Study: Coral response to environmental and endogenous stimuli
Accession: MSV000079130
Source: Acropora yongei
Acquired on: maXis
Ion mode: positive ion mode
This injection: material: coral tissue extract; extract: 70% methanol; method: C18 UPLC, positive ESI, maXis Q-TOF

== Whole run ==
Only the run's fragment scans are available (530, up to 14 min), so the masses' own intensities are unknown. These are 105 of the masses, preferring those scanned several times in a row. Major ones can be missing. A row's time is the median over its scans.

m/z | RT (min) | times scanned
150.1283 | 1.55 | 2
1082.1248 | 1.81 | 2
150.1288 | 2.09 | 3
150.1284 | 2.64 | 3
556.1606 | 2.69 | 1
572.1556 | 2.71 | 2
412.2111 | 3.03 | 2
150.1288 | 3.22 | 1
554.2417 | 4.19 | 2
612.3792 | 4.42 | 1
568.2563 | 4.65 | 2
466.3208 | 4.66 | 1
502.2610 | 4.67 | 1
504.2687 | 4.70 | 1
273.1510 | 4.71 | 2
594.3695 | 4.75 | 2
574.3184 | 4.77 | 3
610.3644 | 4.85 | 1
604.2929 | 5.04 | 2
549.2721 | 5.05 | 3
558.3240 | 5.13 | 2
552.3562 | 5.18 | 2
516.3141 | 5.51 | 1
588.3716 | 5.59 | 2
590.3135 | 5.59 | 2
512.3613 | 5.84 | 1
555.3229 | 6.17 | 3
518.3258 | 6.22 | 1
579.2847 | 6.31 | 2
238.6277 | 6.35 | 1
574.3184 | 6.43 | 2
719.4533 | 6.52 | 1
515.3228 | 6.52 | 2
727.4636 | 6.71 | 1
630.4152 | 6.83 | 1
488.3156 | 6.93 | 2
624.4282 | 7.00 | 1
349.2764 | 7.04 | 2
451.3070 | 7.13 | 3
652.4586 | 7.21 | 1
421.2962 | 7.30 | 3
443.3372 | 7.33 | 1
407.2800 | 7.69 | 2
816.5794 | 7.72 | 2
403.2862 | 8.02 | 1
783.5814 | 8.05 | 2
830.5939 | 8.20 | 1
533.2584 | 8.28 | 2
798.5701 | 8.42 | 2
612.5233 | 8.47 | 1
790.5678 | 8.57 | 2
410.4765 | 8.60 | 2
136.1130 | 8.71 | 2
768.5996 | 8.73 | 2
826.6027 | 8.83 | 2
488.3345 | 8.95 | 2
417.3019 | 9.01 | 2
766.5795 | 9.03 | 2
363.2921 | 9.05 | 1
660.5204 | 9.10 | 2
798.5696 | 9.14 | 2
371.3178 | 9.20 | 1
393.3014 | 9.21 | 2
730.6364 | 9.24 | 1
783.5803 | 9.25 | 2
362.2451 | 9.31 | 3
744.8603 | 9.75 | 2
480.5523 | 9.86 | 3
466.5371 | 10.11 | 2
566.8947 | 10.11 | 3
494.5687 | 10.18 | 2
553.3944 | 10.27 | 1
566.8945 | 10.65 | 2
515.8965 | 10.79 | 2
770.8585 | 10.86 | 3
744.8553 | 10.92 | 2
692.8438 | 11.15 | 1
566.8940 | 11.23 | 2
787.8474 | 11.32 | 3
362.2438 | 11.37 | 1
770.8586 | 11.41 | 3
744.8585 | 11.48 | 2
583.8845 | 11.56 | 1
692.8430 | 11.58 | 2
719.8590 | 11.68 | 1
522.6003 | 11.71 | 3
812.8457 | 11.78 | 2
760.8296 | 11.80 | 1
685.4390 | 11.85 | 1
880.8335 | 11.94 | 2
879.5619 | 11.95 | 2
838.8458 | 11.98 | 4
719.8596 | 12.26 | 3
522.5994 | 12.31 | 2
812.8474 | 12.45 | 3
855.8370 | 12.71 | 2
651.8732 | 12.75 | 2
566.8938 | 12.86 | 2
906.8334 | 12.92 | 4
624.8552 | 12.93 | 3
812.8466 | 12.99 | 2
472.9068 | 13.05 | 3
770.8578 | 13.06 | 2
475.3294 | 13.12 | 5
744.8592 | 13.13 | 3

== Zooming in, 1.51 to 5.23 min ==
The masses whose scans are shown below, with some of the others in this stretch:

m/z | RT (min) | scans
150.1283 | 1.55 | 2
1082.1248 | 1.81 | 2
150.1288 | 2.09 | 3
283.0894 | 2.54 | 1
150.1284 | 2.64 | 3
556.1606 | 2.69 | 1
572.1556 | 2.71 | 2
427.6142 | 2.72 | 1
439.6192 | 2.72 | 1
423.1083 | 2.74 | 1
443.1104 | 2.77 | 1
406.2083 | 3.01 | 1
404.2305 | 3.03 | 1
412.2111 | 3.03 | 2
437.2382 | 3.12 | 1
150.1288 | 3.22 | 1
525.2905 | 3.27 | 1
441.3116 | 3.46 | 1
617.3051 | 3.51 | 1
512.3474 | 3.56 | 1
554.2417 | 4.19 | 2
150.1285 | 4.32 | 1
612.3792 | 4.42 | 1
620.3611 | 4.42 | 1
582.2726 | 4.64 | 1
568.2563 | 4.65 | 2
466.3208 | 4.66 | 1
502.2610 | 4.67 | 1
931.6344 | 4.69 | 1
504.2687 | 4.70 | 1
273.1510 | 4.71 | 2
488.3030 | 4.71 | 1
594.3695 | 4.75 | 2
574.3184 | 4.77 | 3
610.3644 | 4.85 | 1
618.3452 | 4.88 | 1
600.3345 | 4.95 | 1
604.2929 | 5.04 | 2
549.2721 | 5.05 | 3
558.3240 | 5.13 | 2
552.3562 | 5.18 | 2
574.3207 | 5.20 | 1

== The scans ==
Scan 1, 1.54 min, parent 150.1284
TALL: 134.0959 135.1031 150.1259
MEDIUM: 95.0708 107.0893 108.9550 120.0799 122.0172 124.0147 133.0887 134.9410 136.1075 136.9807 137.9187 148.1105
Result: Ion formula C10H16N+; adduct and structure open. A better scan would help confirm this. Estimated probability 0.94.
Assigned peaks:
- 120.0799: C8H10N+
- 134.0959: C9H12N+
- 150.1259: C10H16N+ precursor

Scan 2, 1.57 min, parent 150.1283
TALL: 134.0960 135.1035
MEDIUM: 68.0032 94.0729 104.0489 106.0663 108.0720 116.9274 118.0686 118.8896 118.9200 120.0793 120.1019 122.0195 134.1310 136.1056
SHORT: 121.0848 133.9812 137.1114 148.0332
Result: Ion formula C10H16N+; adduct and structure open. A better scan would help confirm this. Estimated probability 0.97.
Assigned peaks:
- 106.0663: C7H8N+
- 120.0793: C8H10N+
- 134.0960: C9H12N+

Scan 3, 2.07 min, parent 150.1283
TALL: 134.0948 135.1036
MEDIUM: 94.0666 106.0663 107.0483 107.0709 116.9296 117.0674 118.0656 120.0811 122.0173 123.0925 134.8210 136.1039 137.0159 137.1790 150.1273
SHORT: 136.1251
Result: Ion formula C10H16N+; adduct and structure open. A better scan would help confirm this. Estimated probability 0.96.
Assigned peaks:
- 94.0666: C6H8N+
- 106.0663: C7H8N+
- 120.0811: C8H10N+
- 134.0948: C9H12N+
- 150.1273: C10H16N+ precursor

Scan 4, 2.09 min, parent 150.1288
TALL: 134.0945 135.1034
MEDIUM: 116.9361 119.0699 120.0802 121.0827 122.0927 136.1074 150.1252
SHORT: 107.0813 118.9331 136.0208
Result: Tentative composition C10H16N+. A better scan would help confirm this. Estimated probability 0.87.
Assigned peaks:
- 120.0802: C8H10N+
- 134.0945: C9H12N+

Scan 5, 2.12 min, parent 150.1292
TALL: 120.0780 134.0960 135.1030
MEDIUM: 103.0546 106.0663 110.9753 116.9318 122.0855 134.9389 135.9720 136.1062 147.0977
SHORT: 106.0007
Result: Tentative composition C10H16N+. A better scan would help confirm this. Estimated probability 0.89.
Assigned peaks:
- 106.0663: C7H8N+
- 134.0960: C9H12N+

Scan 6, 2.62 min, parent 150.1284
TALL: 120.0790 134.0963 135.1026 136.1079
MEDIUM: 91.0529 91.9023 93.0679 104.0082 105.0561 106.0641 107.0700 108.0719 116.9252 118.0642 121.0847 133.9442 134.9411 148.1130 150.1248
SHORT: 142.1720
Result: Ion formula C10H16N+; adduct and structure open. Estimated probability 0.93. Likely class: Pyridines and derivatives. A better scan would help confirm this.
Assigned peaks:
- 91.0529: C7H7+
- 106.0641: C7H8N+
- 120.0790: C8H10N+
- 134.0963: C9H12N+

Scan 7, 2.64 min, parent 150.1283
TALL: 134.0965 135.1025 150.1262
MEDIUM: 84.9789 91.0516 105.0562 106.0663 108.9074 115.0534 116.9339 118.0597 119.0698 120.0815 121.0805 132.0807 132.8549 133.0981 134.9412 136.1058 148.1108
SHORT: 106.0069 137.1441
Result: Tentative composition C10H16N+. A better scan would help confirm this. Estimated probability 0.88.
Assigned peaks:
- 106.0663: C7H8N+
- 120.0815: C8H10N+
- 134.0965: C9H12N+
- 150.1262: C10H16N+ precursor

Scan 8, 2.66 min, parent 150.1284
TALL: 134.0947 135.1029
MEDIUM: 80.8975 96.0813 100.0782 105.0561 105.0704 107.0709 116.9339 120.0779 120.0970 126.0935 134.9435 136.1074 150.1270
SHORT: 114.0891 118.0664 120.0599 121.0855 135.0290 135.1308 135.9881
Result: Ion formula C10H16N+; adduct and structure open. Estimated probability 0.95. Likely class: Pyridines and derivatives. A better scan would help confirm this.
Assigned peaks:
- 96.0813: C6H10N+
- 105.0704: C8H9+
- 134.0947: C9H12N+
- 150.1270: C10H16N+ precursor

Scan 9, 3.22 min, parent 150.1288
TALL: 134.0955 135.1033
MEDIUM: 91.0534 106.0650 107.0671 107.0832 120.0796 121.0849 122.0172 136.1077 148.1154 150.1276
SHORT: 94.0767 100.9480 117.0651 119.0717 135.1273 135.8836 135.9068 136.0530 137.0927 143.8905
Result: Ion formula C10H16N+; adduct and structure open. Estimated probability 1.00. Likely class: Pyridines and derivatives.
Assigned peaks:
- 91.0534: C7H7+
- 106.0650: C7H8N+
- 120.0796: C8H10N+
- 134.0955: C9H12N+
- 150.1276: C10H16N+ precursor

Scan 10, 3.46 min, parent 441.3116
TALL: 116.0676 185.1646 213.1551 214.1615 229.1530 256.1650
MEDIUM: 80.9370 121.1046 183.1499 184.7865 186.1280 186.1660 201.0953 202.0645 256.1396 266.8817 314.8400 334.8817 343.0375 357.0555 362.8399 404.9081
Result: Ion formula C22H41N4O5+; adduct and structure open. A better scan would help confirm this. Much of the strong signal is not assigned to this ion.

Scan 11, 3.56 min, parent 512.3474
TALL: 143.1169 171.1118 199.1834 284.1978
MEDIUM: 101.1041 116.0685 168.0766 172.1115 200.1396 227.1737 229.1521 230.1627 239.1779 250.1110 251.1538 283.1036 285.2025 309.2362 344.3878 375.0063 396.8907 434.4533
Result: Ion C25H46N5O6+, likely [M+H]+ of C25H45N5O6; structure open. A better scan would help confirm this. Estimated probability 0.78.
Assigned peaks:
- 143.1169: C7H15N2O+
- 168.0766: C7H10N3O2+
- 171.1118: C8H15N2O2+
- 172.1115: C12H14N+
- 200.1396: C9H18N3O2+
- 227.1737: C12H23N2O2+
- 229.1521: C11H21N2O3+
- 250.1110: C14H12N5+
- 251.1538: C17H19N2+
- 283.1036: C11H15N4O5+
- 284.1978: C14H26N3O3+
- 309.2362: C14H33N2O5+

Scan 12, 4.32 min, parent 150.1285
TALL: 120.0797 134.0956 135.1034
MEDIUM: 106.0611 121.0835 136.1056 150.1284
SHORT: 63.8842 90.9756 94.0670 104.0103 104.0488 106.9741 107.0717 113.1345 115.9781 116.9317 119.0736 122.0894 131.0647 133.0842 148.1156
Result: Ion formula C10H16N+; adduct and structure open. Estimated probability 1.00.
Assigned peaks:
- 120.0797: C8H10N+
- 134.0956: C9H12N+
- 150.1284: C10H16N+ precursor

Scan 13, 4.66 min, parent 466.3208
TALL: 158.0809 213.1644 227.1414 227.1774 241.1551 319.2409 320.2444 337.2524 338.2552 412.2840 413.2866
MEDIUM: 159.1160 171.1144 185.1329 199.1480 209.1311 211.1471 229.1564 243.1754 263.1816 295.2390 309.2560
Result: Likely glycocholic acid, CC(CCC(=O)NCC(=O)O)C1CCC2C3C(O)CC4CC(O)CCC4(C)C3CC(O)C12C or a close isomer (C26H43NO6, [M+H]+). Estimated probability 0.89. Likely class: Steroids and steroid derivatives. A better scan would help confirm this.
Chance of each structure for C26H43NO6 [M+H]+:
- 14% glycocholic acid, CC(CCC(=O)NCC(=O)O)C1CCC2C3C(O)CC4CC(O)CCC4(C)C3CC(O)C12C
- 10% CC(CCC(=O)NCC(=O)O)C1CCC2C3(O)CCC4CC(O)CCC4(C)C3CC(O)C12C
- 3% CC(CCC(=O)NCC(=O)O)C1CCC2C3CC(O)C4CC(O)CCC4(C)C3CC(O)C12C
- 73% none of these
Assigned peaks:
- 158.0809: C7H12NO3+
- 159.1160: C12H15+
- 185.1329: C14H17+
- 199.1480: C15H19+
- 209.1311: C16H17+
- 211.1471: C16H19+
- 213.1644: C16H21+
- 227.1414: C16H19O+
- 227.1774: C17H23+
- 229.1564: C16H21O+
- 243.1754: C17H23O+
- 309.2560: C23H33+
- 319.2409: C24H31+
- 337.2524: C24H33O+
- 412.2840: C26H38NO3+

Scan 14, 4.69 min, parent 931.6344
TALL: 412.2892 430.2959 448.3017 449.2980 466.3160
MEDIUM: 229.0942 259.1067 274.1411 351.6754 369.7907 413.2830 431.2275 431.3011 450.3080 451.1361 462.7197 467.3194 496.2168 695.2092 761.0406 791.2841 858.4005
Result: Comes out with scan 13, and together they fit one molecule, C26H43NO6, as [M+H]+ there and [2M+H]+ here. That would make the ion C52H87N2O12+.
Assigned peaks:
- 259.1067: C14H15N2O3+
- 430.2959: C26H40NO4+
- 466.3160: C26H44NO6+

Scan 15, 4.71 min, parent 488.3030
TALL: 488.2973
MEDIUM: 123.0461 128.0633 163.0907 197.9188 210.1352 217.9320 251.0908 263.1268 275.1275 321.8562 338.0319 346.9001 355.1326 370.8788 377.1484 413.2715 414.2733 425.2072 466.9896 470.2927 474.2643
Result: Appears at about the same time as scan 13, and together they fit one molecule, C26H43NO6, as [M+H]+ there and [M+Na]+ here. The ion is then C26H43NNaO6+.

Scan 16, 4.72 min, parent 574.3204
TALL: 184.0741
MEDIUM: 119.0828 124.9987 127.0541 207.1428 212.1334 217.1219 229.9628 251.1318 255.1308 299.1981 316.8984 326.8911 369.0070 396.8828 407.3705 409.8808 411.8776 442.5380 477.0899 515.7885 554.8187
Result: Tentative composition C28H49NO9P+. A better scan would help confirm this. Much of the strong signal is not assigned to this ion.

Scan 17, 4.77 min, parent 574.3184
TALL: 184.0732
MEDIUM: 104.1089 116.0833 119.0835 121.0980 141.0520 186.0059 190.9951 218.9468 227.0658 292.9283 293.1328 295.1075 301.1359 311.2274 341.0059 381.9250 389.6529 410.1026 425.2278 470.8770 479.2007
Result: Tentative composition C28H49NO9P+. A better scan would help confirm this. Estimated probability 0.59.
Assigned peaks:
- 184.0732: C5H15NO4P+
- 190.9951: C2H8O8P+
- 227.0658: C7H16O6P+
- 295.1075: C15H20O4P+

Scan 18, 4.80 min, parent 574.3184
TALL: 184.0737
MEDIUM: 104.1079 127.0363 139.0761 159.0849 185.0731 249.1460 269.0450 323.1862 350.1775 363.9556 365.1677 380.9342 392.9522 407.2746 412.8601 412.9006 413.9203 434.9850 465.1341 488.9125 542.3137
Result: Tentative composition C28H49NO9P+. A better scan would help confirm this. Estimated probability 0.65.
Assigned peaks:
- 104.1079: C5H14NO+
- 139.0761: C8H11O2+
- 249.1460: C15H21O3+
- 323.1862: C18H27O5+

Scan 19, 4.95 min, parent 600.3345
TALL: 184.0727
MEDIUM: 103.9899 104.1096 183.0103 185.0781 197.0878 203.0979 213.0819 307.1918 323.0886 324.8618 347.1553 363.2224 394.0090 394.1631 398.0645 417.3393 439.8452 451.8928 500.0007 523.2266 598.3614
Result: Tentative composition C30H51NO9P+. A better scan would help confirm this. Estimated probability 0.78.
Assigned peaks:
- 184.0727: C5H15NO4P+
- 307.1918: C18H27O4+
- 394.1631: C16H29NO8P+
- 417.3393: C27H45O3+

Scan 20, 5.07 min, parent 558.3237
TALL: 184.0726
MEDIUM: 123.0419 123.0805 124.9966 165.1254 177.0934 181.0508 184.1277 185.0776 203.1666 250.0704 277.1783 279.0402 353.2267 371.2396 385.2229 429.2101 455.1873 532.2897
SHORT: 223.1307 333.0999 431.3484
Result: Tentative composition C28H49NO8P+. A better scan would help confirm this. Estimated probability 0.81.
Assigned peaks:
- 123.0805: C8H11O+
- 165.1254: C11H17O+
- 181.0508: C9H9O4+
- 184.0726: C5H15NO4P+
- 223.1307: C13H19O3+
- 277.1783: C17H25O3+
- 279.0402: C13H12O5P+
- 353.2267: C20H34O3P+

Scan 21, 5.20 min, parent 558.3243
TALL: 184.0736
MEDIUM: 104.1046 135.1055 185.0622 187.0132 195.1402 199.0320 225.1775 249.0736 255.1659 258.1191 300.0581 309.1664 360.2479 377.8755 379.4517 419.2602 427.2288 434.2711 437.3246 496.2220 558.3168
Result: Tentatively the lipid PC 20:4 (C28H48NO8P, [M+H]+). A better scan would help confirm this. Estimated probability 0.50.
Assigned peaks:
- 187.0132: C7H8O4P+
- 195.1402: C12H19O2+
- 309.1664: C17H25O5+
- 437.3246: C26H45O5+
- 558.3168: C28H49NO8P+ precursor

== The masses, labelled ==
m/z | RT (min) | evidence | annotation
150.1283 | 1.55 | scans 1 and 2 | probably C10H16N+
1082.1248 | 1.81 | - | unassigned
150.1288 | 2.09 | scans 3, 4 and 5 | probably C10H16N+
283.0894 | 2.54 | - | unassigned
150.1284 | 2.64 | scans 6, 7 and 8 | probably C10H16N+
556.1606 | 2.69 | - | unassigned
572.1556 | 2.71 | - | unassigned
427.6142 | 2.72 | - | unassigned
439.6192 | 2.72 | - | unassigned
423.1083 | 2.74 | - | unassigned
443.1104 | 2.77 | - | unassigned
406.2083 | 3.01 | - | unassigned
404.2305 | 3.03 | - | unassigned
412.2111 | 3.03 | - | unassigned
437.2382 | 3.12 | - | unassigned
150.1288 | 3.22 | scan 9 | C10H16N+
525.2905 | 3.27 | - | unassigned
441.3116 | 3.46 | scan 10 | probably C22H41N4O5+ (the spectrum may be mixed)
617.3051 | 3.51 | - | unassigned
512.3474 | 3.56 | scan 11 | probably C25H45N5O6 [M+H]+
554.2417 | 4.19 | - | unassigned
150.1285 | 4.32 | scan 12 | C10H16N+
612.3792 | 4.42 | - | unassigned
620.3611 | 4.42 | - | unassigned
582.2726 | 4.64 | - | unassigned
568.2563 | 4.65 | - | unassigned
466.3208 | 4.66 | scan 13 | likely glycocholic acid or an isomer, C26H43NO6 [M+H]+
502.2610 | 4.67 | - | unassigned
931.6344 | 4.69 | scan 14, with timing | probably [2M+H]+ of the molecule that gives 466.3208 (likely glycocholic acid or an isomer)
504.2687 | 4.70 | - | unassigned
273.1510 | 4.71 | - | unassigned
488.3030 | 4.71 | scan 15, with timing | probably [M+Na]+ of the molecule that gives 466.3208 (likely glycocholic acid or an isomer)
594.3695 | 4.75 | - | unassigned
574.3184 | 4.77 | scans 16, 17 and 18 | tentatively C28H49NO9P+ (the spectrum may be mixed)
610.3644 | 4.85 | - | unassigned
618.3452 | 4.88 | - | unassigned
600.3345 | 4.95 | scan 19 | tentatively C30H51NO9P+
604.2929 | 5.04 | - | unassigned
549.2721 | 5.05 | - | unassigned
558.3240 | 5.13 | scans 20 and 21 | tentatively PC 20:4, C28H48NO8P [M+H]+
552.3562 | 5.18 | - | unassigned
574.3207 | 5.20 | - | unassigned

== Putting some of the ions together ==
- At 4.66 min, 3 masses probably come from one molecule, likely glycocholic acid or an isomer (C26H43NO6): 466.3208 [M+H]+, 488.3030 [M+Na]+ and 931.6344 [2M+H]+.